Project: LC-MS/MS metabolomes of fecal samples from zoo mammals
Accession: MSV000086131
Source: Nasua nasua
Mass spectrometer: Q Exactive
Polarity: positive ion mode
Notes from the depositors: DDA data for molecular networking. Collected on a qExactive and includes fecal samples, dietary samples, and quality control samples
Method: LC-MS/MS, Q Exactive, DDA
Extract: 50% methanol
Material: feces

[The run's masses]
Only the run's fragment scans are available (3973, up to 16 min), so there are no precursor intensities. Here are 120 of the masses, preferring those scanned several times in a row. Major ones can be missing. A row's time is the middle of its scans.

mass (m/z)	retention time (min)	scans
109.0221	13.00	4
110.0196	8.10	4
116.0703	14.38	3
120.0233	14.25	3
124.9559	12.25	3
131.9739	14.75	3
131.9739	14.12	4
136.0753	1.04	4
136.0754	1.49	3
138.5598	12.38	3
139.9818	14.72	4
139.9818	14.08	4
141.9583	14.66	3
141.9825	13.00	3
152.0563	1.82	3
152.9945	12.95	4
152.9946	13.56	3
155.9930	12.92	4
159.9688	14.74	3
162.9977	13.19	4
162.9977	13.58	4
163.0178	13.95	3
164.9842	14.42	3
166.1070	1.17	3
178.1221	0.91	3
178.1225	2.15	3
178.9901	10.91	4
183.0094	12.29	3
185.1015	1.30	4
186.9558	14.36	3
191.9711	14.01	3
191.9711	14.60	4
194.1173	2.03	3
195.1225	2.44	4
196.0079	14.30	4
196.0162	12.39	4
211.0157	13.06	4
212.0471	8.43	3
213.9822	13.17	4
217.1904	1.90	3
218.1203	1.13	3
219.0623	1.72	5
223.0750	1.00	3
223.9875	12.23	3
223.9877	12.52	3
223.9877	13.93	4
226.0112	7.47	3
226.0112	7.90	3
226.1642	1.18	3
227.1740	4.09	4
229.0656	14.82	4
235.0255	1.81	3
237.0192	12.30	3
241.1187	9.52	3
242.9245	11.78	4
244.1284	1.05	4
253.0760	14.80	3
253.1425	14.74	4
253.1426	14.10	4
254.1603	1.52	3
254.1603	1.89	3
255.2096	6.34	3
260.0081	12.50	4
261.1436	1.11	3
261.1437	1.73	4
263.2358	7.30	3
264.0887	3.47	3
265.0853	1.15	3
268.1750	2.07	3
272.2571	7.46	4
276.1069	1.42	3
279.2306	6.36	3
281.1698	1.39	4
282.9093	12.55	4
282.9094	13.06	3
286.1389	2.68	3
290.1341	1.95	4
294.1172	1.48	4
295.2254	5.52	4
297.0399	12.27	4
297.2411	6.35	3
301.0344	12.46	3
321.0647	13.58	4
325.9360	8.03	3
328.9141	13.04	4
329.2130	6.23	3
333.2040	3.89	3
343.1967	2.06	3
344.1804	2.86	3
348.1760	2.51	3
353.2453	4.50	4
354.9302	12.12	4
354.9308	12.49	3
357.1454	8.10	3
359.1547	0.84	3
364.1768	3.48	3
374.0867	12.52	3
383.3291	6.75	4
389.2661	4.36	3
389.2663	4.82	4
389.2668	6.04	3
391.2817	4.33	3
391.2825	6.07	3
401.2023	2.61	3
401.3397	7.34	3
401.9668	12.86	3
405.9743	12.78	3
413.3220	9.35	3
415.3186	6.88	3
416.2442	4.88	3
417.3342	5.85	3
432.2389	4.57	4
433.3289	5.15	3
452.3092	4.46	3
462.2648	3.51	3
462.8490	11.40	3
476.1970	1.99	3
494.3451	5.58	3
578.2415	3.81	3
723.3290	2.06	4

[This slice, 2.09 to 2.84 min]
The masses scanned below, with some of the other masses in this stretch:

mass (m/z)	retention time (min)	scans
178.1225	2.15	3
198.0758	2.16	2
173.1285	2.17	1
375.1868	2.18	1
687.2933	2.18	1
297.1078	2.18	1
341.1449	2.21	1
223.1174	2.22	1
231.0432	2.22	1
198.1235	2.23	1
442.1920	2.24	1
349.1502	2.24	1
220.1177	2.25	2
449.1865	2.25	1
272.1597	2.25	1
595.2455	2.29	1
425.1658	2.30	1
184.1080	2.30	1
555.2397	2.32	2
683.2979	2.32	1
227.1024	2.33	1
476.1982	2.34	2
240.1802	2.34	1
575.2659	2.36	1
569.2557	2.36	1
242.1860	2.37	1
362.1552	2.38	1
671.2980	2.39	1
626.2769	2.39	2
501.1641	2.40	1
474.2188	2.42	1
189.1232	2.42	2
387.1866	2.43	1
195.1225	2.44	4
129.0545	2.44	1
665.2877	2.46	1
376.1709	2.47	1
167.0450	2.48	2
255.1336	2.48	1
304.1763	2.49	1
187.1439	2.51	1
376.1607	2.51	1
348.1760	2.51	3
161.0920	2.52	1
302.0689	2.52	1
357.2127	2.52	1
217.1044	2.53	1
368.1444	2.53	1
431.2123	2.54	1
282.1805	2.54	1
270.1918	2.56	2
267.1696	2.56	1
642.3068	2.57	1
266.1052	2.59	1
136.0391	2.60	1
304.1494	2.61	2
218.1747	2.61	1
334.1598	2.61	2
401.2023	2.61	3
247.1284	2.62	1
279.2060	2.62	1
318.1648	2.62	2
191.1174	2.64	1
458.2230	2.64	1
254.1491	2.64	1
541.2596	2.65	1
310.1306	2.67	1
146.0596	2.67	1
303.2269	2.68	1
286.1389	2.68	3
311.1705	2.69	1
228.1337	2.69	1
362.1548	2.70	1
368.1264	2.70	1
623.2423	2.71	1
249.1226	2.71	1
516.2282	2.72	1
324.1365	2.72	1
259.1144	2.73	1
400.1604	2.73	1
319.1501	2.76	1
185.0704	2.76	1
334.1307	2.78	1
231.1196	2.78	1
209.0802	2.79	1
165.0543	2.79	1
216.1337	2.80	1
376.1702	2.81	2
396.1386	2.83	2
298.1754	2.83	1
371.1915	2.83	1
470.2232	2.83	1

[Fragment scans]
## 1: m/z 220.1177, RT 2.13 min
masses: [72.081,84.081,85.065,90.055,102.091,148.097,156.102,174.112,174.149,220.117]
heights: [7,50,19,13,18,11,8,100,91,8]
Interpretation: Ion C9H18NO5+, likely [M+H]+ of C9H17NO5; structure open. (p = 0.98). Class: Carboxylic acids and derivatives.
Structure candidates for C9H17NO5 [M+H]+, most likely first:
  0.14 CC(CO)CC(NC(=O)C(C)O)C(=O)O (in silico)
  0.86 not listed
Fragment ions:
  72.081 C4H10N+
  84.081 C5H10N+
  85.065 C5H9O+
  90.055 C3H8NO2+
  102.091 C5H12NO+
  148.097 C6H14NO3+
  156.102 C8H14NO2+
  174.112 C8H16NO3+
  220.117 precursor

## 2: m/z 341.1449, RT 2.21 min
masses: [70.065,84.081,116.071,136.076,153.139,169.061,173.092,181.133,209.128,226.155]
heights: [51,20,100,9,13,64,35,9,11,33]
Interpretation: Best ion formula, uncertain: C14H21N4O6+. (p = 0.57).
Fragment ions:
  70.065 C4H8N+
  84.081 C5H10N+
  116.071 C5H10NO2+
  136.076 C8H10NO+
  153.139 C9H17N2+
  169.061 C7H9N2O3+
  173.092 C7H13N2O3+
  181.133 C10H17N2O+
  209.128 C11H17N2O2+
  226.155 C11H20N3O2+

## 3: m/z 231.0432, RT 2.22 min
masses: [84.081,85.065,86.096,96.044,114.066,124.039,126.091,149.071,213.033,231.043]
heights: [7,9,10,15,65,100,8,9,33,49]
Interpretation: Ion C8H11N2O4S+, likely [M+H]+ of C8H10N2O4S; structure open. (p = 0.94).
Structure candidates for C8H10N2O4S [M+H]+, most likely first:
  0.22 O=C(NCCS(=O)(=O)O)c1ccccn1 (in silico)
  0.78 not listed
Fragment ions:
  84.081 C5H10N+
  85.065 C5H9O+
  96.044 C5H6NO+
  124.039 C6H6NO2+
  149.071 C8H9N2O+
  213.033 C8H9N2O3S+
  231.043 precursor

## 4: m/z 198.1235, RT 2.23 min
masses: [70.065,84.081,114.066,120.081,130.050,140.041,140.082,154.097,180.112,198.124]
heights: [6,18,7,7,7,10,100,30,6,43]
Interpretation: Candidate ion formulas, none certain: C9H16N3O2+ 0.53. Assuming C9H16N3O2+: fragment formulas: 180.112 C9H14N3O+, 154.097 C7H12N3O+, 140.082 C6H10N3O+, 120.081 C8H10N+, 114.066 C4H8N3O+, 84.081 C5H10N+, 70.065 C4H8N+.

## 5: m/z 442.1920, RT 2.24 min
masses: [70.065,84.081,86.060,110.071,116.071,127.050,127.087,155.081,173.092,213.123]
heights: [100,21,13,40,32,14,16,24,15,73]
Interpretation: Candidate ion formulas, none certain: C18H28N5O8+ 0.14. By mass alone: 173.092 C7H13N2O3+, 155.081 C7H11N2O2+, 127.087 C6H11N2O+, 127.050 C5H7N2O2+, 116.071 C5H10NO2+, 110.071 C5H8N3+, 86.060 C4H8NO+, 84.081 C5H10N+, 70.065 C4H8N+.

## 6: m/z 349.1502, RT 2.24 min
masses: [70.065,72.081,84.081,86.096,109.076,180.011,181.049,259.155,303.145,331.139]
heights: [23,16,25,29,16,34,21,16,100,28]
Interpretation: By mass alone: 109.076 C6H9N2+, 86.096 C5H12N+, 84.081 C5H10N+, 72.081 C4H10N+, 70.065 C4H8N+.

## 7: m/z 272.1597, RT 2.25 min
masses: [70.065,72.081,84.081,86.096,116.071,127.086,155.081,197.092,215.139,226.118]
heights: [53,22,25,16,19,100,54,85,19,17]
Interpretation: Ion C12H22N3O4+, likely [M+H]+ of C12H21N3O4; structure open. (p = 0.96).
Fragment ions:
  70.065 C4H8N+
  72.081 C4H10N+
  84.081 C5H10N+
  86.096 C5H12N+
  116.071 C5H10NO2+
  127.086 C6H11N2O+
  155.081 C7H11N2O2+
  197.092 C9H13N2O3+
  215.139 C10H19N2O3+
  226.118 C10H16N3O3+

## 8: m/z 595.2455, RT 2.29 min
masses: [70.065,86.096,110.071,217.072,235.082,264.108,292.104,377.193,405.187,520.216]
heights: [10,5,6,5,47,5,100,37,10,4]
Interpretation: By mass alone: 110.071 C5H8N3+, 70.065 C4H8N+.

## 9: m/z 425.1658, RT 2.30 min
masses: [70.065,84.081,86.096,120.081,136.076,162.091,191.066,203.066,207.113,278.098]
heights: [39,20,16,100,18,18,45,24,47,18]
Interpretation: Best ion formula, uncertain: C18H25N4O8+. (p = 0.54).
Fragment ions:
  70.065 C4H8N+
  84.081 C5H10N+
  86.096 C5H12N+
  120.081 C8H10N+
  136.076 C8H10NO+
  162.091 C10H12NO+
  191.066 C6H11N2O5+
  203.066 C7H11N2O5+
  207.113 C11H15N2O2+
  278.098 C9H16N3O7+

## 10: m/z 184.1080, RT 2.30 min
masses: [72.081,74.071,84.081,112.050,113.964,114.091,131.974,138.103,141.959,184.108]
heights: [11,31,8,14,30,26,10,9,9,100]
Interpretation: Best ion formula, uncertain: C8H14N3O2+. This scan alone may not settle the call. (p = 0.83).
Fragment ions:
  72.081 C4H10N+
  84.081 C5H10N+
  112.050 C4H6N3O+
  114.091 C6H12NO+
  138.103 C7H12N3+
  184.108 precursor

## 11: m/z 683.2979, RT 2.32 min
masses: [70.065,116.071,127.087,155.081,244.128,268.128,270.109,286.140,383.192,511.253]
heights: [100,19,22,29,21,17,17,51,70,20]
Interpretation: By mass alone: 155.081 C7H11N2O2+, 127.087 C6H11N2O+, 116.071 C5H10NO2+, 70.065 C4H8N+.

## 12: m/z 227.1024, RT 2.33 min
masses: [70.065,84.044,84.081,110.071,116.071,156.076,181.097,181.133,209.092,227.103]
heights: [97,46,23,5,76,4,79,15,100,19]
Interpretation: Level 2: PyroGlu-Pro | C10H14N2O4 | [M+H]+ | O=C(C1CCC(=O)N1)N1CCCC1C(=O)O. (Organic acids and derivatives / Carboxylic acids and derivatives).
Fragment ions:
  70.065 C4H8N+ pyrrolinium (proline/pyrrolidine immonium)
  84.044 C4H6NO+ (piece *C1CCC(=O)N1)
  84.081 C5H10N+
  116.071 C5H10NO2+
  181.097 C9H13N2O2+
  209.092 C10H13N2O3+
  227.103 precursor

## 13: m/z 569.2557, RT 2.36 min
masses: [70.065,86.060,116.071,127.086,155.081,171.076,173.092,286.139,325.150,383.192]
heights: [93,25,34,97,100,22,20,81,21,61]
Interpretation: By mass alone: 173.092 C7H13N2O3+, 171.076 C7H11N2O3+, 155.081 C7H11N2O2+, 127.086 C6H11N2O+, 116.071 C5H10NO2+, 86.060 C4H8NO+, 70.065 C4H8N+.

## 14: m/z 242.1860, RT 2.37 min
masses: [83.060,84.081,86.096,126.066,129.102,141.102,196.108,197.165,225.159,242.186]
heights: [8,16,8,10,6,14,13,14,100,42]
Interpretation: Ion C12H24N3O2+, likely [M+H]+ of C12H23N3O2; structure open. (p = 0.71).
Structure candidates for C12H23N3O2 [M+H]+, most likely first:
  0.40 3-(4-aminobutyl)-6-(2-methylpropyl)piperazine-2,5-dione, CC(C)CC1NC(=O)C(CCCCN)NC1=O
  0.10 3-(4-aminobutyl)-6-[(2S)-butan-2-yl]piperazine-2,5-dione, CCC(C)C1NC(=O)C(CCCCN)NC1=O (in silico)
  0.50 not listed
Fragment ions:
  83.060 C4H7N2+
  84.081 C5H10N+
  86.096 C5H12N+
  126.066 C5H8N3O+
  129.102 C6H13N2O+
  141.102 C7H13N2O+
  197.165 C11H21N2O+
  225.159 C12H21N2O2+
  242.186 precursor

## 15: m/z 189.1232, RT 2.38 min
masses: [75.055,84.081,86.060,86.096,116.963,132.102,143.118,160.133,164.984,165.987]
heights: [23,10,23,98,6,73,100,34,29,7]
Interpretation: Likely Gly-Leu, CC(C)CC(NC(=O)CN)C(=O)O or a close isomer (C8H16N2O3, [M+H]+). (p = 0.77). Class: Carboxylic acids and derivatives.
Fragment ions:
  75.055 C2H7N2O+
  84.081 C5H10N+
  86.060 C4H8NO+
  86.096 C5H12N+
  132.102 C6H14NO2+
  143.118 C7H15N2O+

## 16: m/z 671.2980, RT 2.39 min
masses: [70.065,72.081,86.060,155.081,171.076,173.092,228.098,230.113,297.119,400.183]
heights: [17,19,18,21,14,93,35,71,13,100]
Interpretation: By mass alone: 173.092 C7H13N2O3+, 171.076 C7H11N2O3+, 155.081 C7H11N2O2+, 86.060 C4H8NO+, 72.081 C4H10N+, 70.065 C4H8N+.

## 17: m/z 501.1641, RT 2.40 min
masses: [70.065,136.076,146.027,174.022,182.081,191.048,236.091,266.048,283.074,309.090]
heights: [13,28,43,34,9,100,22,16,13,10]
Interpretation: By mass alone: 136.076 C8H10NO+, 70.065 C4H8N+.

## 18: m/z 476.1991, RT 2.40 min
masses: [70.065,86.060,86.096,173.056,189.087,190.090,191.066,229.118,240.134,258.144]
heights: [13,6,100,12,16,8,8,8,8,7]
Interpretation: Ion C18H30N5O10+, likely [M+H]+ of C18H29N5O10; structure open. (p = 0.95). Class: Polypeptides.
Fragment ions:
  70.065 C4H8N+
  86.060 C4H8NO+
  86.096 C5H12N+
  173.056 C6H9N2O4+
  189.087 C7H13N2O4+
  191.066 C6H11N2O5+
  229.118 C10H17N2O4+
  240.134 C11H18N3O3+
  258.144 C11H20N3O4+

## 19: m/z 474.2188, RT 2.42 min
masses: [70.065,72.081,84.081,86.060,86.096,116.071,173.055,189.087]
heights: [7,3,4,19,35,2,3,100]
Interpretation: Ion formula C19H32N5O9+; adduct and structure open. (p = 0.98).
Fragment ions:
  70.065 C4H8N+
  86.060 C4H8NO+
  86.096 C5H12N+
  189.087 C7H13N2O4+

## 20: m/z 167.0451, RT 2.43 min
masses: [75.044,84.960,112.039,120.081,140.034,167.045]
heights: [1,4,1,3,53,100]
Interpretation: Ion C7H7N2O3+, likely [M+H]+ of C7H6N2O3; structure open. (p = 0.97). Class: Pyridines and derivatives.
Structure candidates for C7H6N2O3 [M+H]+, most likely first:
  0.12 6-carbamoylpyridine-2-carboxylic acid, NC(=O)c1cccc(C(=O)O)n1
  0.08 2-carbamoylpyridine-4-carboxylic acid, NC(=O)c1cc(C(=O)O)ccn1
  0.80 not listed
Fragment ions:
  140.034 C6H6NO3+
  167.045 precursor

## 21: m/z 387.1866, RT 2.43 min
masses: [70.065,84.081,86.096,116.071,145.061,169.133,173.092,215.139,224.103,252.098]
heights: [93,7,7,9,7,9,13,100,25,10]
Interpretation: Ion C16H27N4O7+, likely [M+H]+ of C16H26N4O7; structure open. (p = 0.99). Class: Polypeptides.
Structure candidates for C16H26N4O7 [M+H]+, most likely first:
  0.19 CC(C)C(NC(=O)C1CCCN1C(=O)CNC(=O)C(N)CC(=O)O)C(=O)O (in silico)
  0.81 not listed
Fragment ions:
  70.065 C4H8N+
  84.081 C5H10N+
  86.096 C5H12N+
  116.071 C5H10NO2+
  145.061 C5H9N2O3+
  169.133 C9H17N2O+
  173.092 C7H13N2O3+
  215.139 C10H19N2O3+
  224.103 C10H14N3O3+
  252.098 C11H14N3O4+

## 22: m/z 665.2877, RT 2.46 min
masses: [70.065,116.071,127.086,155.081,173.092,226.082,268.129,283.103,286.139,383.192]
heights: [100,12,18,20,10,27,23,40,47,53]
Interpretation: By mass alone: 173.092 C7H13N2O3+, 155.081 C7H11N2O2+, 127.086 C6H11N2O+, 116.071 C5H10NO2+, 70.065 C4H8N+.

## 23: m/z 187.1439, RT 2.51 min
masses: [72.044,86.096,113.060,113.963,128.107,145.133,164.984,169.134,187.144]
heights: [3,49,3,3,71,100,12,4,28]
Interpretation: N-(5-acetamidopentyl)acetamide, C9H18N2O2, [M+H]+, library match (level 2). SMILES CC(=O)NCCCCCNC(C)=O. (Organic acids and derivatives / Carboxylic acids and derivatives).
Fragment ions:
  72.044 C3H6NO+
  86.096 C5H12N+
  128.107 C7H14NO+ (piece *CCCCCNC(C)=O)
  145.133 C7H17N2O+
  169.134 C9H17N2O+
  187.144 precursor

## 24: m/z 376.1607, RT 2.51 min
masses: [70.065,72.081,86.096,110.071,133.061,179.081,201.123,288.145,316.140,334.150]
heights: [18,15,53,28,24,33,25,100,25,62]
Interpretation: Candidate ion formulas, none certain: C17H22N5O5+ 0.33. By mass alone: 110.071 C5H8N3+, 86.096 C5H12N+, 72.081 C4H10N+, 70.065 C4H8N+.

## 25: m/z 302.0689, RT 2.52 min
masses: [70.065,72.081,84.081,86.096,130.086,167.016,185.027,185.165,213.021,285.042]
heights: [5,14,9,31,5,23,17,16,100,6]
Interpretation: Ion formula C12H16NO6S+; adduct and structure open. (p = 0.98).
Structure candidates for C12H15NO6S [M+H]+, most likely first:
  0.12 NC(CSc1cc(CCC(=O)O)cc(O)c1O)C(=O)O (in silico)
  0.88 not listed
Fragment ions:
  70.065 C4H8N+
  72.081 C4H10N+
  84.081 C5H10N+
  86.096 C5H12N+
  130.086 C6H12NO2+
  167.016 C8H7O2S+
  185.027 C8H9O3S+
  213.021 C9H9O4S+
  285.042 C12H13O6S+

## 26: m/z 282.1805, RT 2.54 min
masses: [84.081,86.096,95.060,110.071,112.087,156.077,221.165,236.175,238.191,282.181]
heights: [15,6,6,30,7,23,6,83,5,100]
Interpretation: Likely 3-(1H-imidazol-5-yl)-2-(octanoylamino)propanoic acid, CCCCCCCC(=O)NC(Cc1cnc[nH]1)C(=O)O or a close isomer (C14H23N3O3, [M+H]+). (p = 0.78). Class: Carboxylic acids and derivatives.
Structure candidates for C14H23N3O3 [M+H]+, most likely first:
  0.21 3-(1H-imidazol-5-yl)-2-(octanoylamino)propanoic acid, CCCCCCCC(=O)NC(Cc1cnc[nH]1)C(=O)O
  0.79 not listed
Fragment ions:
  84.081 C5H10N+
  86.096 C5H12N+
  95.060 C5H7N2+
  110.071 C5H8N3+
  112.087 C5H10N3+
  156.077 C6H10N3O2+
  221.165 C13H21N2O+
  236.175 C13H22N3O+
  238.191 C13H24N3O+
  282.181 precursor

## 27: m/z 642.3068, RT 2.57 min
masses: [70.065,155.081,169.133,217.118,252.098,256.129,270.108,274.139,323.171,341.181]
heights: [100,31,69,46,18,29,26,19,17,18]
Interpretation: Ion C27H44N7O11+, likely [M+H]+ of C27H43N7O11; structure open. (p = 0.95). Class: Polypeptides.
Structure candidates for C27H43N7O11 [M+H]+, most likely first:
  0.17 CC(C)C(NC(=O)C1CCCN1C(=O)CNC(=O)C(N)CC(=O)O)C(=O)NCC(=O)N1CCCC1C(=O)NC(C(=O)O)C(C)O (in silico)
  0.83 not listed
Fragment ions:
  70.065 C4H8N+
  155.081 C7H11N2O2+
  169.133 C9H17N2O+
  217.118 C9H17N2O4+
  252.098 C11H14N3O4+
  256.129 C11H18N3O4+
  270.108 C11H16N3O5+
  274.139 C11H20N3O5+

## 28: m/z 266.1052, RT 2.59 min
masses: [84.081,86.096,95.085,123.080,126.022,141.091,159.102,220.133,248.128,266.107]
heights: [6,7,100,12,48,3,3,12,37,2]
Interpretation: By mass alone: 123.080 C8H11O+, 95.085 C7H11+, 86.096 C5H12N+, 84.081 C5H10N+.

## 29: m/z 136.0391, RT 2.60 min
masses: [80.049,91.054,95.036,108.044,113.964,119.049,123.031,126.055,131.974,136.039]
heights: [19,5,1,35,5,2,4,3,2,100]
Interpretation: [M+H-H2O]+ of C7H7NO3; best candidate, uncertain: 5-Aminosalicylic acid, Nc1ccc(O)c(C(=O)O)c1. (p = 0.63). Class: Benzene and substituted derivatives.
Structure candidates for C7H7NO3 [M+H-H2O]+, most likely first:
  0.63 5-Aminosalicylic acid, Nc1ccc(O)c(C(=O)O)c1
  0.06 3-Hydroxyanthranilic acid, Nc1c(O)cccc1C(=O)O
  0.04 3-aminosalicylic acid, Nc1cccc(C(=O)O)c1O
  0.27 not listed
Fragment ions:
  80.049 C5H6N+
  108.044 C6H6NO+
  123.031 C6H5NO2+•
  136.039 precursor

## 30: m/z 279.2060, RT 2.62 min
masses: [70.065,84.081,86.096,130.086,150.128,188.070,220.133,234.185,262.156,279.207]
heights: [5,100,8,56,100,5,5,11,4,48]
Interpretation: Ion formula C16H27N2O2+; adduct and structure open. (p = 0.99). Class: Carboxylic acids and derivatives.
Fragment ions:
  70.065 C4H8N+
  84.081 C5H10N+
  86.096 C5H12N+
  130.086 C6H12NO2+
  150.128 C10H16N+
  220.133 C13H18NO2+
  234.185 C15H24NO+
  279.207 precursor

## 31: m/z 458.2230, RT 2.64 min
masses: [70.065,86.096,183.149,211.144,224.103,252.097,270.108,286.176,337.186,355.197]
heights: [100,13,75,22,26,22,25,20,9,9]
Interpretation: Ion C19H32N5O8+, likely [M+H]+ of C19H31N5O8; structure open. (p = 0.98). Class: Polypeptides.
Fragment ions:
  70.065 C4H8N+
  86.096 C5H12N+
  183.149 C10H19N2O+
  211.144 C11H19N2O2+
  224.103 C10H14N3O3+
  252.097 C11H14N3O4+
  270.108 C11H16N3O5+
  286.176 C13H24N3O4+
  355.197 C16H27N4O5+

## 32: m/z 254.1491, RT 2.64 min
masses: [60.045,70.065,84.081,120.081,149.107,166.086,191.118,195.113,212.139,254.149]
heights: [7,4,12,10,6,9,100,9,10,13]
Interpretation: Ion formula C12H20N3O3+; adduct and structure open. (p = 0.91). Class: Carboxylic acids and derivatives.
Fragment ions:
  60.045 C2H6NO+
  70.065 C4H8N+
  84.081 C5H10N+
  120.081 C8H10N+
  149.107 C9H13N2+
  166.086 C9H12NO2+
  191.118 C11H15N2O+
  195.113 C10H15N2O2+
  212.139 C10H18N3O2+
  254.149 precursor

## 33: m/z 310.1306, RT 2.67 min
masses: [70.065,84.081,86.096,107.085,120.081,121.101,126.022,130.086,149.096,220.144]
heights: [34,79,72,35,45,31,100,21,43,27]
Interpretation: Candidate ion formulas, none certain: C15H21ClN3O2+ 0.71. If right, neutral C15H20ClN3O2, [M+H]+. Assuming C15H21ClN3O2+: peaks explained: 220.144 C12H18N3O+, 149.096 C10H13O+, 130.086 C6H12NO2+, 121.101 C9H13+, 120.081 C8H10N+, 107.085 C8H11+, 86.096 C5H12N+, 84.081 C5H10N+, 70.065 C4H8N+.

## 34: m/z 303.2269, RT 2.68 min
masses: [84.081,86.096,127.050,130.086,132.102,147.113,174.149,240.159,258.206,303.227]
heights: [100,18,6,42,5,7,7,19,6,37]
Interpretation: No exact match. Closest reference: Lys-C8:0, CCCCCCCC(=O)NC(CCCCN)C(=O)O ([M+H]+ 273.2173), shifted by +30.0106 (+CH2O). So [M+H]+ of C15H30N2O4. The link is tentative.
Fragment ions:
  84.081 C5H10N+
  86.096 C5H12N+
  130.086 C6H12NO2+
  147.113 C6H15N2O2+
  174.149 C9H20NO2+
  258.206 C14H28NO3+
  303.227 precursor

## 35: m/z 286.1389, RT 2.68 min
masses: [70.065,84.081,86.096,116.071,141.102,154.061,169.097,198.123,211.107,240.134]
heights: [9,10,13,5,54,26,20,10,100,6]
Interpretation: Ion C12H20N3O5+, likely [M+H]+ of C12H19N3O5; structure open. (p = 0.94). Class: Carboxylic acids and derivatives.
Structure candidates for C12H19N3O5 [M+H]+, most likely first:
  0.20 CC(C)CC1NC(=O)C(CC(=O)NCC(=O)O)NC1=O (in silico)
  0.80 not listed
Fragment ions:
  70.065 C4H8N+
  84.081 C5H10N+
  86.096 C5H12N+
  116.071 C5H10NO2+
  141.102 C7H13N2O+
  154.061 C6H8N3O2+
  169.097 C8H13N2O2+
  198.123 C9H16N3O2+
  211.107 C10H15N2O3+
  240.134 C11H18N3O3+

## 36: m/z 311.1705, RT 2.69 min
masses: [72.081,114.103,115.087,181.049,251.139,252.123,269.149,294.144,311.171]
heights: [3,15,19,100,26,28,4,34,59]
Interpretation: Ion C14H23N4O4+, likely [M+H]+ of C14H22N4O4; structure open. (p = 0.98).
Structure candidates for C14H22N4O4 [M+H]+, most likely first:
  0.42 COc1cc(C(=O)NCCCCN=C(N)N)cc(OC)c1O
  0.58 not listed
Fragment ions:
  114.103 C5H12N3+
  115.087 C5H11N2O+
  181.049 C9H9O4+
  251.139 C13H19N2O3+
  252.123 C13H18NO4+
  294.144 C14H20N3O4+
  311.171 precursor

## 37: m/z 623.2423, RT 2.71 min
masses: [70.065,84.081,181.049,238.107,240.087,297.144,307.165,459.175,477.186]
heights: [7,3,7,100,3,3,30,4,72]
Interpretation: Candidate ion formulas, none certain: C29H39N2O13+ 0.45. Losses from the precursor: C6H10O4 to 477.186. By mass alone: 70.065 C4H8N+.

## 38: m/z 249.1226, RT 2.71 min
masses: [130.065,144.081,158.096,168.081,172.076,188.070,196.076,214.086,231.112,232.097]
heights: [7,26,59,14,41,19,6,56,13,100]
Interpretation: Ion formula C13H17N2O3+; adduct and structure open. (p = 1.00).
Fragment ions:
  130.065 C9H8N+
  144.081 C10H10N+
  158.096 C11H12N+
  168.081 C12H10N+
  172.076 C11H10NO+
  188.070 C11H10NO2+
  196.076 C13H10NO+
  214.086 C13H12NO2+
  231.112 C13H15N2O2+
  232.097 C13H14NO3+

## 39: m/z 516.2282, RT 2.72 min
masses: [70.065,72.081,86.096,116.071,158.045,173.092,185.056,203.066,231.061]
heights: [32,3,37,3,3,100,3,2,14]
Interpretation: Ion formula C21H34N5O10+; adduct and structure open. (p = 0.98). Class: Polypeptides.
Fragment ions:
  70.065 C4H8N+
  86.096 C5H12N+
  173.092 C7H13N2O3+
  231.061 C8H11N2O6+

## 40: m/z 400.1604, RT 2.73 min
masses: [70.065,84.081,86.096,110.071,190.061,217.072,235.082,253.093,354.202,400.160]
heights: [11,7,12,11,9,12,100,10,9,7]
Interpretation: Ion formula C19H22N5O5+; adduct and structure open. (p = 0.90).
Fragment ions:
  70.065 C4H8N+
  84.081 C5H10N+
  86.096 C5H12N+
  110.071 C5H8N3+
  190.061 C9H8N3O2+
  217.072 C10H9N4O2+
  235.082 C10H11N4O3+
  253.093 C10H13N4O4+
  400.160 precursor

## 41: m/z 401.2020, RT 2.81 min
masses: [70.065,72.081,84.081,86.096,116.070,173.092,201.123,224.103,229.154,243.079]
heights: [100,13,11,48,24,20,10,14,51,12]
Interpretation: Ion C17H29N4O7+, likely [M+H]+ of C17H28N4O7; structure open. (p = 0.93).
Fragment ions:
  70.065 C4H8N+
  72.081 C4H10N+
  84.081 C5H10N+
  86.096 C5H12N+
  116.070 C5H10NO2+
  173.092 C7H13N2O3+
  201.123 C9H17N2O3+
  224.103 C10H14N3O3+
  229.154 C11H21N2O3+

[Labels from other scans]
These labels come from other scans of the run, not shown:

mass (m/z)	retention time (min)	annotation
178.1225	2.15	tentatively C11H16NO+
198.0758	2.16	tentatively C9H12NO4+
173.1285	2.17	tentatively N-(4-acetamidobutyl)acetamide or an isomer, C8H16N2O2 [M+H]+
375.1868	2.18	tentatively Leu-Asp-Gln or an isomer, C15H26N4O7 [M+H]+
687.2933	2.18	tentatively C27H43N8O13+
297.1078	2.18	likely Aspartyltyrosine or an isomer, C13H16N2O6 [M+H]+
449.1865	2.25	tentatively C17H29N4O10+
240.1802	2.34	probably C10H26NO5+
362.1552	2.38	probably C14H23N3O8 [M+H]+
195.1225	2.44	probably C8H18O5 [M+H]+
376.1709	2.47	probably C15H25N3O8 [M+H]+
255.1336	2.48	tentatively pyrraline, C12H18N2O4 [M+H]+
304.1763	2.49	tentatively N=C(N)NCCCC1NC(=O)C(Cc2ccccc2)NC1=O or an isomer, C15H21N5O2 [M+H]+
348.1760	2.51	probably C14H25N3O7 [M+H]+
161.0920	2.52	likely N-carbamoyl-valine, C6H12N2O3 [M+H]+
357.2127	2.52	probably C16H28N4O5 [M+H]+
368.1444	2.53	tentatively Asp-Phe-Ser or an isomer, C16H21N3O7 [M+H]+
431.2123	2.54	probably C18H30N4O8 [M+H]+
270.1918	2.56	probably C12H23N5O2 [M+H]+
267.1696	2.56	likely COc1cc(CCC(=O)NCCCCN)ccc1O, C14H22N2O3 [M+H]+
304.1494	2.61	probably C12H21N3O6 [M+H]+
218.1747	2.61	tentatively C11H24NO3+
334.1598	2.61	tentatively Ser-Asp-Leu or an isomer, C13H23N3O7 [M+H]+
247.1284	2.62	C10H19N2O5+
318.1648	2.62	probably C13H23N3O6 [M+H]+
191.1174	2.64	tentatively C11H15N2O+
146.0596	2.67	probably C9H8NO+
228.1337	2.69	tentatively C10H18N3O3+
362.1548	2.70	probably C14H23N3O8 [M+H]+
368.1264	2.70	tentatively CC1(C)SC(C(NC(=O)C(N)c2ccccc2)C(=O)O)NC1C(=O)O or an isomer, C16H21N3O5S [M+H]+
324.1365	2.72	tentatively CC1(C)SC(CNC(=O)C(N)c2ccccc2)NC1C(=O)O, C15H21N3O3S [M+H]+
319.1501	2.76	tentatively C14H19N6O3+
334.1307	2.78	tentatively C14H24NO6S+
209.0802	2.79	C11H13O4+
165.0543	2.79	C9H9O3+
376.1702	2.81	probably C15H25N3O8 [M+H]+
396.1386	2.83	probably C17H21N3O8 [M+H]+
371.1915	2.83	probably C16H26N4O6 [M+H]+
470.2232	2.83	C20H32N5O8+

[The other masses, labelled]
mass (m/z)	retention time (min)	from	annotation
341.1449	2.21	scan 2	tentatively C14H21N4O6+
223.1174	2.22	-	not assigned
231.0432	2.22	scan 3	probably C8H10N2O4S [M+H]+
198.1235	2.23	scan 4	not assigned
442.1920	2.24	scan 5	not assigned
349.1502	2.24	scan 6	not assigned
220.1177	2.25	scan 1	probably C9H17NO5 [M+H]+
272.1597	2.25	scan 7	probably C12H21N3O4 [M+H]+
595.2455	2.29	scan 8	not assigned
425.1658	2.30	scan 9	tentatively C18H25N4O8+
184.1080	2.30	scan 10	tentatively C8H14N3O2+
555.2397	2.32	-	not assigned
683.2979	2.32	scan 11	not assigned
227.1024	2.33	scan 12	putatively PyroGlu-Pro, C10H14N2O4 [M+H]+
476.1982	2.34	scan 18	probably C18H29N5O10 [M+H]+
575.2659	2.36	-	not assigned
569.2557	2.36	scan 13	not assigned
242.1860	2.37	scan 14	probably C12H23N3O2 [M+H]+
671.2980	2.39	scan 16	not assigned
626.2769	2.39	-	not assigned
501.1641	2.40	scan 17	not assigned
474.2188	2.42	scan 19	C19H32N5O9+
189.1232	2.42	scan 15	likely Gly-Leu or an isomer, C8H16N2O3 [M+H]+
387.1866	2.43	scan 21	probably C16H26N4O7 [M+H]+
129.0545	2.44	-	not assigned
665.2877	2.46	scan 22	not assigned
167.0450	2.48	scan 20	probably C7H6N2O3 [M+H]+
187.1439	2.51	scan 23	putatively N-(5-acetamidopentyl)acetamide, C9H18N2O2 [M+H]+
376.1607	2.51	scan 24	not assigned
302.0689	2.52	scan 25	C12H16NO6S+
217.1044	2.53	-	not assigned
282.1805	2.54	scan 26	likely 3-(1H-imidazol-5-yl)-2-(octanoylamino)propanoic acid or an isomer, C14H23N3O3 [M+H]+
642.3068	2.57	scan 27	probably C27H43N7O11 [M+H]+
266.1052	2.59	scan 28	not assigned
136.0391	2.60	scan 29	tentatively 5-Aminosalicylic acid, C7H7NO3 [M+H-H2O]+
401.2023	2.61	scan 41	probably C17H28N4O7 [M+H]+
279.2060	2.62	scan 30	C16H27N2O2+
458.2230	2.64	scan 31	probably C19H31N5O8 [M+H]+
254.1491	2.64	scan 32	C12H20N3O3+
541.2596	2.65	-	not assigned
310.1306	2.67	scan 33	not assigned
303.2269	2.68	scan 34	probably C15H30N2O4 [M+H]+
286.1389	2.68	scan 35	probably C12H19N3O5 [M+H]+
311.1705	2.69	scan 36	probably C14H22N4O4 [M+H]+
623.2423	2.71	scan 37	not assigned
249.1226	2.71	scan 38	C13H17N2O3+
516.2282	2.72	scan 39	C21H34N5O10+
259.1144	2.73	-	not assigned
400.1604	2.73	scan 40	C19H22N5O5+
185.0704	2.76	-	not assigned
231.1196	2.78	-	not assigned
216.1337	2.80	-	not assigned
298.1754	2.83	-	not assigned